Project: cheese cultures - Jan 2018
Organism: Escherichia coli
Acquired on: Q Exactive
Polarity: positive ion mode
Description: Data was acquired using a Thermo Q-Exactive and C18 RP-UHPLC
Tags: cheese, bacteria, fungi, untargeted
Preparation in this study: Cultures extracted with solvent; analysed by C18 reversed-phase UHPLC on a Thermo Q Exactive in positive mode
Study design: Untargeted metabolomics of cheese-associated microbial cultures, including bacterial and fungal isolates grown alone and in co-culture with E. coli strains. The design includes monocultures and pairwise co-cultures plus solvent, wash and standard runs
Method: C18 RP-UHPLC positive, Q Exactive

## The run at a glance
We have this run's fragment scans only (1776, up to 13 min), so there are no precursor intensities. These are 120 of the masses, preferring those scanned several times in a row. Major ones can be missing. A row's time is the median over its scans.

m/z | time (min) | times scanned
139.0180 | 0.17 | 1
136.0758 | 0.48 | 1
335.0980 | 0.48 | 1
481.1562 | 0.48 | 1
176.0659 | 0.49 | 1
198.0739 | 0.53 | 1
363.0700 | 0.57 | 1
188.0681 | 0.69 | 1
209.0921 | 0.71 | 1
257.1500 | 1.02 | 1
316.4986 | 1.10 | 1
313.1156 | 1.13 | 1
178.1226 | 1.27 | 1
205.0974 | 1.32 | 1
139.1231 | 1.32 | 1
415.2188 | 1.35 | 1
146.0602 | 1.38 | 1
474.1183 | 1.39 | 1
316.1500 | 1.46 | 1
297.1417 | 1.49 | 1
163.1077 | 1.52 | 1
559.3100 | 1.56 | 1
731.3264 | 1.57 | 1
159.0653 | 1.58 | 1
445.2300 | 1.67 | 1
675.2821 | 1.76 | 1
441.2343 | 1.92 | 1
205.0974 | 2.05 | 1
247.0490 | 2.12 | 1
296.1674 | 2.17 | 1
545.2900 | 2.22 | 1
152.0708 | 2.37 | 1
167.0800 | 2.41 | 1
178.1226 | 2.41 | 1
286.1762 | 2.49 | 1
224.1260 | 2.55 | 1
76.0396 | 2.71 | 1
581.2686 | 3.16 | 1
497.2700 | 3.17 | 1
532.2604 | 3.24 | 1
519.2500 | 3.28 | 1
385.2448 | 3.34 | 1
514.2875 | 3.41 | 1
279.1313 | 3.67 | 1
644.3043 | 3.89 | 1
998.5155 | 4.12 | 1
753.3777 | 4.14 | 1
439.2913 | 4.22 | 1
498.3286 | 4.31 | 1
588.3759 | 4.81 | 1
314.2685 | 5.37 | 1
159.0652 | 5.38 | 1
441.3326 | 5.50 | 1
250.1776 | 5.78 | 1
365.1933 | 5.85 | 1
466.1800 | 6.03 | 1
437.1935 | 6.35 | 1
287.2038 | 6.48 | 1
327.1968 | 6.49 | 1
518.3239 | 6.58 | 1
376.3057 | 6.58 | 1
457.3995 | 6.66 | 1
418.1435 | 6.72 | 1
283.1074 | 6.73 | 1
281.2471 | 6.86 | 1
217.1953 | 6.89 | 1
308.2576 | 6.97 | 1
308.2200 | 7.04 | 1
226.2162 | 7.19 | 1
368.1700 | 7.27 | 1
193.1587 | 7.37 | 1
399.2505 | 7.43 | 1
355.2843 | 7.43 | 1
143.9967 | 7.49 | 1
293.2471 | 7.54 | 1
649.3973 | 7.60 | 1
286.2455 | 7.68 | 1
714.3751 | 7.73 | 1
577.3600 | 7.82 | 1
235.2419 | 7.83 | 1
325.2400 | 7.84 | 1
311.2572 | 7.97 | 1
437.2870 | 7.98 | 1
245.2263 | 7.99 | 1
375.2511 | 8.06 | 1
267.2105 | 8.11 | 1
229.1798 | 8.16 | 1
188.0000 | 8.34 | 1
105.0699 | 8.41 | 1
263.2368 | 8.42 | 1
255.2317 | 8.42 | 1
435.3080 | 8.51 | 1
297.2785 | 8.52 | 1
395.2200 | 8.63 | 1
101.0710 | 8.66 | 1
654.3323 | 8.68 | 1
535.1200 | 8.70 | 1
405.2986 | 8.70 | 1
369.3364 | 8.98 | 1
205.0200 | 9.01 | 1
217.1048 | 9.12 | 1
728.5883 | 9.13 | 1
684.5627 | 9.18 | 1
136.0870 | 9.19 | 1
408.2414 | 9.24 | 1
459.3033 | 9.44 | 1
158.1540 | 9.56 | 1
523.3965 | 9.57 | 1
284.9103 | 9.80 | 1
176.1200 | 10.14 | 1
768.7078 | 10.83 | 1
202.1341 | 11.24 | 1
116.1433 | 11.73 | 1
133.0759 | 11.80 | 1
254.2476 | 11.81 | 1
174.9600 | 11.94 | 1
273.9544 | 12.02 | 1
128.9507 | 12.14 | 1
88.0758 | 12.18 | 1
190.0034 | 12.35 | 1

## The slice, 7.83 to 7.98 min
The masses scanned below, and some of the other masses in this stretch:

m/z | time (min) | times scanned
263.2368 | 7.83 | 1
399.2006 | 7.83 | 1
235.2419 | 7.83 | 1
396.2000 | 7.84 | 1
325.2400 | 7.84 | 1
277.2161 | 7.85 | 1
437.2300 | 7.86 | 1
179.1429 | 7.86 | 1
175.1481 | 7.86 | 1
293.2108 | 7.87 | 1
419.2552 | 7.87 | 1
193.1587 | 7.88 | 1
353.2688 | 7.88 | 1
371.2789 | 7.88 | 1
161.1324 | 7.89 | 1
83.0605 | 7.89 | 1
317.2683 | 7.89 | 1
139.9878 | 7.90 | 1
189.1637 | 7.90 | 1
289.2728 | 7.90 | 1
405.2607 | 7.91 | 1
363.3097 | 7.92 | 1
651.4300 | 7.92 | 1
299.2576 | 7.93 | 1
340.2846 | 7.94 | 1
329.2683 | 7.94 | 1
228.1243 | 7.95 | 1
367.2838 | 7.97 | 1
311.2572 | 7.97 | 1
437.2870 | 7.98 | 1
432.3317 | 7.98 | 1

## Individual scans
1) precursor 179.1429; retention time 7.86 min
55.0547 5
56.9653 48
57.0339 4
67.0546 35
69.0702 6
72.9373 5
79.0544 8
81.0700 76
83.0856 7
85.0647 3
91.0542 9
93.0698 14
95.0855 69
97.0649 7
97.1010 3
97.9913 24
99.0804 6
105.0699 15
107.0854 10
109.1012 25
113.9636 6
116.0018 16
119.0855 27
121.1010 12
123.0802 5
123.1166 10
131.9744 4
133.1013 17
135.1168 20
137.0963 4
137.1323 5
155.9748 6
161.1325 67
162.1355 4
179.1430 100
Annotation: The ion is C12H19O+. Confidence 1.00.
Annotated peaks: m/z 55.0547 C4H7+ (C8H12O lost); m/z 57.0339 C3H5O+ (C9H14 lost); m/z 67.0546 C5H7+ (C7H12O lost); m/z 69.0702 C5H9+ (C7H10O lost); m/z 79.0544 C6H7+ (C6H12O lost); m/z 81.0700 C6H9+ (C6H10O lost); m/z 83.0856 C6H11+ (C6H8O lost); m/z 85.0647 C5H9O+ (C7H10 lost); m/z 91.0542 C7H7+ (C5H12O lost); m/z 93.0698 C7H9+ (C5H10O lost); m/z 95.0855 C7H11+ (C5H8O lost); m/z 97.0649 C6H9O+ (C6H10 lost); m/z 97.1010 C7H13+ (C5H6O lost); m/z 99.0804 C6H11O+ (C6H8 lost); m/z 105.0699 C8H9+ (C4H10O lost); m/z 107.0854 C8H11+ (C4H8O lost); m/z 109.1012 C8H13+ (C4H6O lost); m/z 119.0855 C9H11+ (C3H8O lost); m/z 121.1010 C9H13+ (C3H6O lost); m/z 123.0802 C8H11O+ (C4H8 lost); m/z 123.1166 C9H15+ (C3H4O lost); m/z 133.1013 C10H13+ (C2H6O lost); m/z 135.1168 C10H15+ (C2H4O lost); m/z 137.0963 C9H13O+ (C3H6 lost); m/z 137.1323 C10H17+ (C2H2O lost); m/z 161.1325 C12H17+ (H2O lost); m/z 179.1430 C12H19O+ precursor

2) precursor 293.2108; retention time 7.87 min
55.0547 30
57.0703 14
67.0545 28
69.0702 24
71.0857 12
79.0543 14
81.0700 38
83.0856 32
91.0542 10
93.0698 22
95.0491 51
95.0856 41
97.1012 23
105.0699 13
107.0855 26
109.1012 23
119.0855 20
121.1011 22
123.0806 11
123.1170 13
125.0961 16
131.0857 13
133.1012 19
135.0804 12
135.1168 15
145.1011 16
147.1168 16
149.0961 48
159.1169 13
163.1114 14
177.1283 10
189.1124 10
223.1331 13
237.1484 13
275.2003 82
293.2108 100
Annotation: The ion is C18H29O3+. Confidence 1.00. Class: Fatty Acyls.
Annotated peaks: m/z 55.0547 C4H7+; m/z 57.0703 C4H9+; m/z 67.0545 C5H7+; m/z 69.0702 C5H9+; m/z 71.0857 C5H11+; m/z 79.0543 C6H7+; m/z 81.0700 C6H9+; m/z 83.0856 C6H11+; m/z 91.0542 C7H7+; m/z 93.0698 C7H9+; m/z 95.0491 C6H7O+ (C12H22O2 lost); m/z 95.0856 C7H11+ (C11H18O3 lost); m/z 97.1012 C7H13+ (C11H16O3 lost); m/z 105.0699 C8H9+ (C10H20O3 lost); m/z 107.0855 C8H11+ (C10H18O3 lost); m/z 109.1012 C8H13+ (C10H16O3 lost); m/z 119.0855 C9H11+ (C9H18O3 lost); m/z 121.1011 C9H13+ (C9H16O3 lost); m/z 123.0806 C8H11O+ (C10H18O2 lost); m/z 123.1170 C9H15+ (C9H14O3 lost); m/z 125.0961 C8H13O+ (C10H16O2 lost); m/z 131.0857 C10H11+ (C8H18O3 lost); m/z 133.1012 C10H13+ (C8H16O3 lost); m/z 135.0804 C9H11O+ (C9H18O2 lost); m/z 135.1168 C10H15+ (C8H14O3 lost); m/z 145.1011 C11H13+ (C7H16O3 lost); m/z 147.1168 C11H15+ (C7H14O3 lost); m/z 149.0961 C10H13O+ (C8H16O2 lost); m/z 159.1169 C12H15+ (C6H14O3 lost); m/z 163.1114 C11H15O+ (C7H14O2 lost); m/z 177.1283 C12H17O+ (C6H12O2 lost); m/z 223.1331 C13H19O3+ (C5H10 lost); m/z 237.1484 C14H21O3+ (C4H8 lost); m/z 275.2003 C18H27O2+ (H2O lost); m/z 293.2108 C18H29O3+ precursor

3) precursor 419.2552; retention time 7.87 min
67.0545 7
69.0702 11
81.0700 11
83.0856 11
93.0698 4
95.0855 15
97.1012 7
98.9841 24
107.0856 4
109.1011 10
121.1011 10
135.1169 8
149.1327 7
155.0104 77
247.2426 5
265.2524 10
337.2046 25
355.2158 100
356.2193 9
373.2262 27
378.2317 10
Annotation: The ion is C21H40O6P+. A better scan would help confirm this. Some main peaks are unassigned, so the spectrum may be mixed.

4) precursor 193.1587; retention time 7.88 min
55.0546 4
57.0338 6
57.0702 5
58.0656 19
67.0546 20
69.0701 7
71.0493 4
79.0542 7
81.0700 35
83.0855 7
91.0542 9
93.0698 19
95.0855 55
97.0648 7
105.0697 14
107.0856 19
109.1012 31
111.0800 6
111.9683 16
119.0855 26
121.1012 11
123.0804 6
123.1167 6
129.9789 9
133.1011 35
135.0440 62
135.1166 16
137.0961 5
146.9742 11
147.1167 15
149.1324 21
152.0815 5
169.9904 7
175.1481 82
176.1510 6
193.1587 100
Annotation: C13H21O+; most likely C13H20O as [M+H]+. No structure assigned. Confidence 0.80.
Annotated peaks: m/z 55.0546 C4H7+ (C9H14O lost); m/z 57.0338 C3H5O+ (C10H16 lost); m/z 57.0702 C4H9+ (C9H12O lost); m/z 67.0546 C5H7+ (C8H14O lost); m/z 69.0701 C5H9+ (C8H12O lost); m/z 71.0493 C4H7O+ (C9H14 lost); m/z 79.0542 C6H7+ (C7H14O lost); m/z 81.0700 C6H9+ (C7H12O lost); m/z 83.0855 C6H11+ (C7H10O lost); m/z 91.0542 C7H7+ (C6H14O lost); m/z 93.0698 C7H9+ (C6H12O lost); m/z 95.0855 C7H11+ (C6H10O lost); m/z 97.0648 C6H9O+ (C7H12 lost); m/z 105.0697 C8H9+ (C5H12O lost); m/z 107.0856 C8H11+ (C5H10O lost); m/z 109.1012 C8H13+ (C5H8O lost); m/z 111.0800 C7H11O+ (C6H10 lost); m/z 119.0855 C9H11+ (C4H10O lost); m/z 121.1012 C9H13+ (C4H8O lost); m/z 123.0804 C8H11O+ (C5H10 lost); m/z 123.1167 C9H15+ (C4H6O lost); m/z 133.1011 C10H13+ (C3H8O lost); m/z 135.1166 C10H15+ (C3H6O lost); m/z 137.0961 C9H13O+ (C4H8 lost); m/z 147.1167 C11H15+ (C2H6O lost); m/z 149.1324 C11H17+ (C2H4O lost); m/z 175.1481 C13H19+ (H2O lost); m/z 193.1587 C13H21O+ precursor

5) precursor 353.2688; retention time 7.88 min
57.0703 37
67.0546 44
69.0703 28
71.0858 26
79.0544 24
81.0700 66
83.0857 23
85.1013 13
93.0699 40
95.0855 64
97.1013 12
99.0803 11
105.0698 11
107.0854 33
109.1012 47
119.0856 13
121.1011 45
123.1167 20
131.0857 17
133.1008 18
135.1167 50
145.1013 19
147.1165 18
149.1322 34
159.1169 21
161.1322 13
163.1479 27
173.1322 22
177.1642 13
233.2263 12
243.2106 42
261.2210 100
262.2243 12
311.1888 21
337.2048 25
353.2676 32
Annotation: Lipid MG 18:3 (C21H36O4, [M+H]+); chains and positions are not fixed. Confidence 0.92.
Annotated peaks: m/z 57.0703 C4H9+; m/z 67.0546 C5H7+; m/z 69.0703 C5H9+; m/z 71.0858 C5H11+; m/z 79.0544 C6H7+; m/z 81.0700 C6H9+; m/z 83.0857 C6H11+; m/z 85.1013 C6H13+; m/z 93.0699 C7H9+; m/z 95.0855 C7H11+; m/z 97.1013 C7H13+; m/z 99.0803 C6H11O+; m/z 105.0698 C8H9+; m/z 107.0854 C8H11+; m/z 109.1012 C8H13+; m/z 119.0856 C9H11+; m/z 121.1011 C9H13+; m/z 123.1167 C9H15+; m/z 131.0857 C10H11+; m/z 133.1008 C10H13+; m/z 135.1167 C10H15+; m/z 145.1013 C11H13+; m/z 147.1165 C11H15+; m/z 149.1322 C11H17+; m/z 159.1169 C12H15+; m/z 161.1322 C12H17+ (C9H20O4 lost); m/z 163.1479 C12H19+ (C9H18O4 lost); m/z 173.1322 C13H17+; m/z 177.1642 C13H21+ (C8H16O4 lost); m/z 233.2263 C17H29+ (C4H8O4 lost); m/z 243.2106 C18H27+; m/z 261.2210 C18H29O+ (C3H8O3 lost); m/z 353.2676 C21H37O4+ precursor

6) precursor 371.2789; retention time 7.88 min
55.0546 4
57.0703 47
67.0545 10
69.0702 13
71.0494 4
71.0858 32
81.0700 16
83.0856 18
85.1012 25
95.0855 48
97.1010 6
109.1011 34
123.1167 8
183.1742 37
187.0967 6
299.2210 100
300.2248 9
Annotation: Best ion formula, uncertain: C21H39O5+.
Annotated peaks: m/z 55.0546 C4H7+; m/z 57.0703 C4H9+; m/z 67.0545 C5H7+; m/z 69.0702 C5H9+; m/z 71.0494 C4H7O+; m/z 71.0858 C5H11+; m/z 81.0700 C6H9+; m/z 83.0856 C6H11+; m/z 85.1012 C6H13+; m/z 95.0855 C7H11+; m/z 97.1010 C7H13+; m/z 109.1011 C8H13+; m/z 123.1167 C9H15+; m/z 183.1742 C12H23O+ (C9H16O4 lost); m/z 187.0967 C9H15O4+ (C12H24O lost); m/z 299.2210 C17H31O4+ (C4H8O lost)

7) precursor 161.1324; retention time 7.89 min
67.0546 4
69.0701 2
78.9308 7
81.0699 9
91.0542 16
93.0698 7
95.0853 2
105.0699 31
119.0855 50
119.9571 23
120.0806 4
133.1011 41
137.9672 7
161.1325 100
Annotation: The ion is C12H17+. Confidence 1.00.
Annotated peaks: m/z 67.0546 C5H7+ (C7H10 lost); m/z 69.0701 C5H9+ (C7H8 lost); m/z 81.0699 C6H9+ (C6H8 lost); m/z 91.0542 C7H7+ (C5H10 lost); m/z 93.0698 C7H9+ (C5H8 lost); m/z 95.0853 C7H11+ (C5H6 lost); m/z 105.0699 C8H9+ (C4H8 lost); m/z 119.0855 C9H11+ (C3H6 lost); m/z 133.1011 C10H13+ (C2H4 lost); m/z 161.1325 C12H17+ precursor
Candidates for C12H18O [M+H-H2O]+, with the chance of each: CC1(C)C2CC=C(C3(O)CC3)C1C2: 0.10; 2-ethenyl-6-ethylidenebicyclo[2.2.2]octan-2-ol, C=CC1(O)CC2CCC1C(=CC)C2: 0.08; not listed: 0.82

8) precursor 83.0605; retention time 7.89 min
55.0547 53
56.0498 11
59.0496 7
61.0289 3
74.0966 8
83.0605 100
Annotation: C4H7N2+; most likely C4H6N2 as [M+H]+. No structure assigned.

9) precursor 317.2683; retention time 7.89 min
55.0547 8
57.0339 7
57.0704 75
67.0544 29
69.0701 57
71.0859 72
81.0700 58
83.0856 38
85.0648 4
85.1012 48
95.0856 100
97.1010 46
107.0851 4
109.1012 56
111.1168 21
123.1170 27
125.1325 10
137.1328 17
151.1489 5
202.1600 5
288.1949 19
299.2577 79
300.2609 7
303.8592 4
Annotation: A weak lead: MG 15:0, C18H36O4, [M+H]+. Confidence 0.67.
Annotated peaks: m/z 55.0547 C4H7+; m/z 57.0339 C3H5O+; m/z 57.0704 C4H9+; m/z 67.0544 C5H7+; m/z 69.0701 C5H9+; m/z 71.0859 C5H11+; m/z 81.0700 C6H9+; m/z 83.0856 C6H11+; m/z 85.0648 C5H9O+; m/z 85.1012 C6H13+; m/z 95.0856 C7H11+; m/z 97.1010 C7H13+; m/z 107.0851 C8H11+; m/z 109.1012 C8H13+; m/z 111.1168 C8H15+; m/z 123.1170 C9H15+; m/z 125.1325 C9H17+ (C9H20O4 lost); m/z 137.1328 C10H17+; m/z 151.1489 C11H19+; m/z 299.2577 C18H35O3+ (H2O lost)

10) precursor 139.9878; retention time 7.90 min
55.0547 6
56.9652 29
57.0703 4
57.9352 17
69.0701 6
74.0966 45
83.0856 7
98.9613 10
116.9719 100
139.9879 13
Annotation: Unknown.

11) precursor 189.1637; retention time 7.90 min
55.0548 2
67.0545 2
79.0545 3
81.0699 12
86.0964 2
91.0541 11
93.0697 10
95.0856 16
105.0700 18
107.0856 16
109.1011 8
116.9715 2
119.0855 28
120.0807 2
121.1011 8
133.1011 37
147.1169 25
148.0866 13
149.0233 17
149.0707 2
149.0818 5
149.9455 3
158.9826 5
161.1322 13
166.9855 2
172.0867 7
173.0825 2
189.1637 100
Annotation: The ion is C14H21+. Confidence 1.00.
Annotated peaks: m/z 55.0548 C4H7+ (C10H14 lost); m/z 67.0545 C5H7+ (C9H14 lost); m/z 79.0545 C6H7+ (C8H14 lost); m/z 81.0699 C6H9+ (C8H12 lost); m/z 91.0541 C7H7+ (C7H14 lost); m/z 93.0697 C7H9+ (C7H12 lost); m/z 95.0856 C7H11+ (C7H10 lost); m/z 105.0700 C8H9+ (C6H12 lost); m/z 107.0856 C8H11+ (C6H10 lost); m/z 109.1011 C8H13+ (C6H8 lost); m/z 119.0855 C9H11+ (C5H10 lost); m/z 121.1011 C9H13+ (C5H8 lost); m/z 133.1011 C10H13+ (C4H8 lost); m/z 147.1169 C11H15+ (C3H6 lost); m/z 161.1322 C12H17+ (C2H4 lost); m/z 189.1637 C14H21+ precursor
Candidates for C14H22O [M+H-H2O]+, with the chance of each: C=C(C)C1CCC2(C)CCC(O)C=C2C1: 0.04; CC1=CC2(C=CC(C)O2)C(C(C)C)CC1: 0.03; 7,7-dimethyl-6-methylidenetricyclo[6.2.1.01,5]undecan-3-ol, C=C1C2CC(O)CC23CCC(C3)C1(C)C: 0.03; not listed: 0.90

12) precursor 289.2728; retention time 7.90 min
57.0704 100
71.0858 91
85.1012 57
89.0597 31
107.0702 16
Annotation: C17H37O3+; most likely C17H36O3 as [M+H]+. No structure assigned. Confidence 0.98. Class: Organooxygen compounds.
Annotated peaks: m/z 57.0704 C4H9+; m/z 71.0858 C5H11+; m/z 85.1012 C6H13+; m/z 107.0702 C4H11O3+ (C13H26 lost)
Candidates for C17H36O3 [M+H]+, with the chance of each: 2-(2-tridecoxyethoxy)ethanol, CCCCCCCCCCCCCOCCOCCO: 0.27; not listed: 0.73

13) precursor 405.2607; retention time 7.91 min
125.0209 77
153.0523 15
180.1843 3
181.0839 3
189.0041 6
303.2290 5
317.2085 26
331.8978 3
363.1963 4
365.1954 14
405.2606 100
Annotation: Best ion formula, uncertain: C22H38NaO5+. Confidence 0.63.
Annotated peaks: m/z 125.0209 C4H6NaO3+; m/z 153.0523 C6H10NaO3+; m/z 181.0839 C8H14NaO3+; m/z 303.2290 C18H32NaO2+ (C4H6O3 lost); m/z 317.2085 C18H30NaO3+ (C4H8O2 lost); m/z 405.2606 C22H38NaO5+ precursor

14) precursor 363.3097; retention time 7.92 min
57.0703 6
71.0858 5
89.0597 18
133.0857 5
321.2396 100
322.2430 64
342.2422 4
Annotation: The ion is C20H43O5+. Some main peaks are unassigned, so the spectrum may be mixed.

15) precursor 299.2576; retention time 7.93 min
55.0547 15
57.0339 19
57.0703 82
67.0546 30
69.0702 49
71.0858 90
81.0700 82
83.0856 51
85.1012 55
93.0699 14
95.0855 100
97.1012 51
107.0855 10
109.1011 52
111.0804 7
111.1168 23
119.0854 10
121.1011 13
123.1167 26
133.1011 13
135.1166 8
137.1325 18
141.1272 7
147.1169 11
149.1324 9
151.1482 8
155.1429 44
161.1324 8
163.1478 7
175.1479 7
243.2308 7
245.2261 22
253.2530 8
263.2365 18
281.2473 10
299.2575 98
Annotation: Appears at about the same time as scan 9, and the two masses fit one molecule, C18H36O4, as [M+H]+ there and [M+H-H2O]+ here. That would make the ion C18H35O3+.
Annotated peaks: m/z 55.0547 C4H7+; m/z 57.0339 C3H5O+; m/z 57.0703 C4H9+; m/z 67.0546 C5H7+; m/z 69.0702 C5H9+; m/z 71.0858 C5H11+; m/z 81.0700 C6H9+; m/z 83.0856 C6H11+; m/z 85.1012 C6H13+; m/z 93.0699 C7H9+; m/z 95.0855 C7H11+; m/z 97.1012 C7H13+; m/z 107.0855 C8H11+; m/z 109.1011 C8H13+ (C10H22O3 lost); m/z 111.0804 C7H11O+ (C11H24O2 lost); m/z 111.1168 C8H15+ (C10H20O3 lost); m/z 119.0854 C9H11+; m/z 121.1011 C9H13+; m/z 123.1167 C9H15+ (C9H20O3 lost); m/z 133.1011 C10H13+; m/z 135.1166 C10H15+; m/z 137.1325 C10H17+ (C8H18O3 lost); m/z 141.1272 C9H17O+ (C9H18O2 lost); m/z 147.1169 C11H15+; m/z 149.1324 C11H17+; m/z 151.1482 C11H19+ (C7H16O3 lost); m/z 155.1429 C10H19O+ (C8H16O2 lost); m/z 161.1324 C12H17+; m/z 163.1478 C12H19+; m/z 243.2308 C15H31O2+ (C3H4O lost); m/z 245.2261 C18H29+ (3 H2O lost); m/z 253.2530 C17H33O+ (CH2O2 lost); m/z 263.2365 C18H31O+ (2 H2O lost); m/z 281.2473 C18H33O2+ (H2O lost); m/z 299.2575 C18H35O3+ precursor

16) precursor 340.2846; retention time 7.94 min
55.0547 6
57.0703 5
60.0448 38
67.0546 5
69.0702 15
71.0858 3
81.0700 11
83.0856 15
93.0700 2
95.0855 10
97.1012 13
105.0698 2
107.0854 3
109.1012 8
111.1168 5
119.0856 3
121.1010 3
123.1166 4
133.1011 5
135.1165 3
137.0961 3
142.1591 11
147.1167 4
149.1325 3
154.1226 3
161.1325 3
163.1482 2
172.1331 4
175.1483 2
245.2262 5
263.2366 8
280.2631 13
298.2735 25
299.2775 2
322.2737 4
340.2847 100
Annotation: C20H38NO3+; most likely C20H37NO3 as [M+H]+. No structure assigned. Confidence 0.80. Class: Fatty Acyls.
Annotated peaks: m/z 55.0547 C4H7+; m/z 57.0703 C4H9+; m/z 60.0448 C2H6NO+; m/z 67.0546 C5H7+; m/z 69.0702 C5H9+; m/z 71.0858 C5H11+; m/z 81.0700 C6H9+; m/z 83.0856 C6H11+; m/z 93.0700 C7H9+; m/z 95.0855 C7H11+; m/z 97.1012 C7H13+; m/z 105.0698 C8H9+; m/z 107.0854 C8H11+; m/z 109.1012 C8H13+; m/z 111.1168 C8H15+; m/z 119.0856 C9H11+; m/z 121.1010 C9H13+; m/z 123.1166 C9H15+; m/z 133.1011 C10H13+; m/z 135.1165 C10H15+; m/z 137.0961 C9H13O+; m/z 142.1591 C9H20N+ (C11H18O3 lost); m/z 147.1167 C11H15+; m/z 149.1325 C11H17+ (C9H21NO3 lost); m/z 154.1226 C9H16NO+ (C11H22O2 lost); m/z 161.1325 C12H17+; m/z 163.1482 C12H19+ (C8H19NO3 lost); m/z 172.1331 C9H18NO2+ (C11H20O lost); m/z 175.1483 C13H19+; m/z 245.2262 C18H29+; m/z 263.2366 C18H31O+ (C2H7NO2 lost); m/z 280.2631 C18H34NO+ (C2H4O2 lost); m/z 298.2735 C18H36NO2+ (C2H2O lost); m/z 322.2737 C20H36NO2+ (H2O lost); m/z 340.2847 C20H38NO3+ precursor

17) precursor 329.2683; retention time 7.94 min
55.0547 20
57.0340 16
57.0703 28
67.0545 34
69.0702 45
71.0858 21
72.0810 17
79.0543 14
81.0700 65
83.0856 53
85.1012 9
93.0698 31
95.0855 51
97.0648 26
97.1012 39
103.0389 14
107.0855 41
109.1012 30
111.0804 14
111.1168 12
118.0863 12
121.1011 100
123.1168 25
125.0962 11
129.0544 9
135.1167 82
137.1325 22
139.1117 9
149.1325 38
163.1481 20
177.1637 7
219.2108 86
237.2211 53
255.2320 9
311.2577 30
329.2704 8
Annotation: C19H37O4+; most likely C19H36O4 as [M+H]+. No structure assigned. Confidence 0.97. Class: Glycerolipids.
Annotated peaks: m/z 55.0547 C4H7+; m/z 57.0340 C3H5O+; m/z 57.0703 C4H9+; m/z 67.0545 C5H7+; m/z 69.0702 C5H9+; m/z 71.0858 C5H11+; m/z 79.0543 C6H7+; m/z 81.0700 C6H9+; m/z 83.0856 C6H11+; m/z 85.1012 C6H13+; m/z 93.0698 C7H9+; m/z 95.0855 C7H11+; m/z 97.0648 C6H9O+; m/z 97.1012 C7H13+; m/z 103.0389 C4H7O3+; m/z 107.0855 C8H11+; m/z 109.1012 C8H13+; m/z 111.0804 C7H11O+; m/z 111.1168 C8H15+; m/z 121.1011 C9H13+; m/z 123.1168 C9H15+; m/z 125.0962 C8H13O+; m/z 129.0544 C6H9O3+; m/z 135.1167 C10H15+; m/z 137.1325 C10H17+ (C9H20O4 lost); m/z 139.1117 C9H15O+ (C10H22O3 lost); m/z 149.1325 C11H17+; m/z 163.1481 C12H19+; m/z 177.1637 C13H21+; m/z 219.2108 C16H27+; m/z 237.2211 C16H29O+ (C3H8O3 lost); m/z 255.2320 C16H31O2+ (C3H6O2 lost); m/z 311.2577 C19H35O3+ (H2O lost); m/z 329.2704 C19H37O4+ precursor

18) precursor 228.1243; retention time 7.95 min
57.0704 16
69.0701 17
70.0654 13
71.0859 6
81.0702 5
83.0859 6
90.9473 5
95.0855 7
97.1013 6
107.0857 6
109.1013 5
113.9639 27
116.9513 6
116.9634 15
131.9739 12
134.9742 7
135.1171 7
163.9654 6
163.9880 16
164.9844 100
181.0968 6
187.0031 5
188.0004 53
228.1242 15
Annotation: Low-mass fragments fit 107.0857 C8H11+, 97.1013 C7H13+, 95.0855 C7H11+, 83.0859 C6H11+, 81.0702 C6H9+, 71.0859 C5H11+, 70.0654 C4H8N+, 69.0701 C5H9+, 57.0704 C4H9+.

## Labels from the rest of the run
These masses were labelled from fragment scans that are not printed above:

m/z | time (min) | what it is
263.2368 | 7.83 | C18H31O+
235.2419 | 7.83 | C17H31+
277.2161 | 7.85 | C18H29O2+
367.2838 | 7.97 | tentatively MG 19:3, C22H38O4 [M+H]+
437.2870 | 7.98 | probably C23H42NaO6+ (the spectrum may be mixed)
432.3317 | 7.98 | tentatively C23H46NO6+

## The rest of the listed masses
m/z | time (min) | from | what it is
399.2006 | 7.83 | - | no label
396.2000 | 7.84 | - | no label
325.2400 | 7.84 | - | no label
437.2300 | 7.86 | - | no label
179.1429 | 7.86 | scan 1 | C12H19O+
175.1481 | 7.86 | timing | probably [M+H-H2O]+ of the molecule that gives 193.1587 (C13H20O)
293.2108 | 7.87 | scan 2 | C18H29O3+
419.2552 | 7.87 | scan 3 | probably C21H40O6P+ (the spectrum may be mixed)
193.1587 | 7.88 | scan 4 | probably C13H20O [M+H]+
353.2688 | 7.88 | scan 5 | MG 18:3, C21H36O4 [M+H]+
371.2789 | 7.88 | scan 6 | tentatively C21H39O5+
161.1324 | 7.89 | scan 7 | C12H17+
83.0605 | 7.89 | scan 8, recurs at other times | probably C4H6N2 [M+H]+ (perhaps background, or a peak's tail)
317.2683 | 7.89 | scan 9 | tentatively MG 15:0, C18H36O4 [M+H]+
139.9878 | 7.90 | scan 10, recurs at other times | no label (perhaps background, or a peak's tail)
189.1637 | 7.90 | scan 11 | C14H21+
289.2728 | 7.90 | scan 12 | probably C17H36O3 [M+H]+
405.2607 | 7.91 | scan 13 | tentatively C22H38NaO5+
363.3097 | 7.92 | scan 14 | probably C20H43O5+ (the spectrum may be mixed)
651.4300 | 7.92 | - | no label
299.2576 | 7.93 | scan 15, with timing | probably [M+H-H2O]+ of the molecule that gives 317.2683 (tentatively MG 15:0)
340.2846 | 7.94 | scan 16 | probably C20H37NO3 [M+H]+
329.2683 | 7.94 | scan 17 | probably C19H36O4 [M+H]+
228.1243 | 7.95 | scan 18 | no label
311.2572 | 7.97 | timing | probably [M+H-H2O]+ of the molecule that gives 329.2683 (C19H36O4)

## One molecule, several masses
- At 7.88 min, 2 masses probably come from one molecule, C13H20O: 193.1587 [M+H]+ and 175.1481 [M+H-H2O]+.
- At 7.89 min, 2 masses probably come from one molecule, tentatively MG 15:0 (C18H36O4): 317.2683 [M+H]+ and 299.2576 [M+H-H2O]+.
- At 7.94 min, 2 masses probably come from one molecule, C19H36O4: 329.2683 [M+H]+ and 311.2572 [M+H-H2O]+.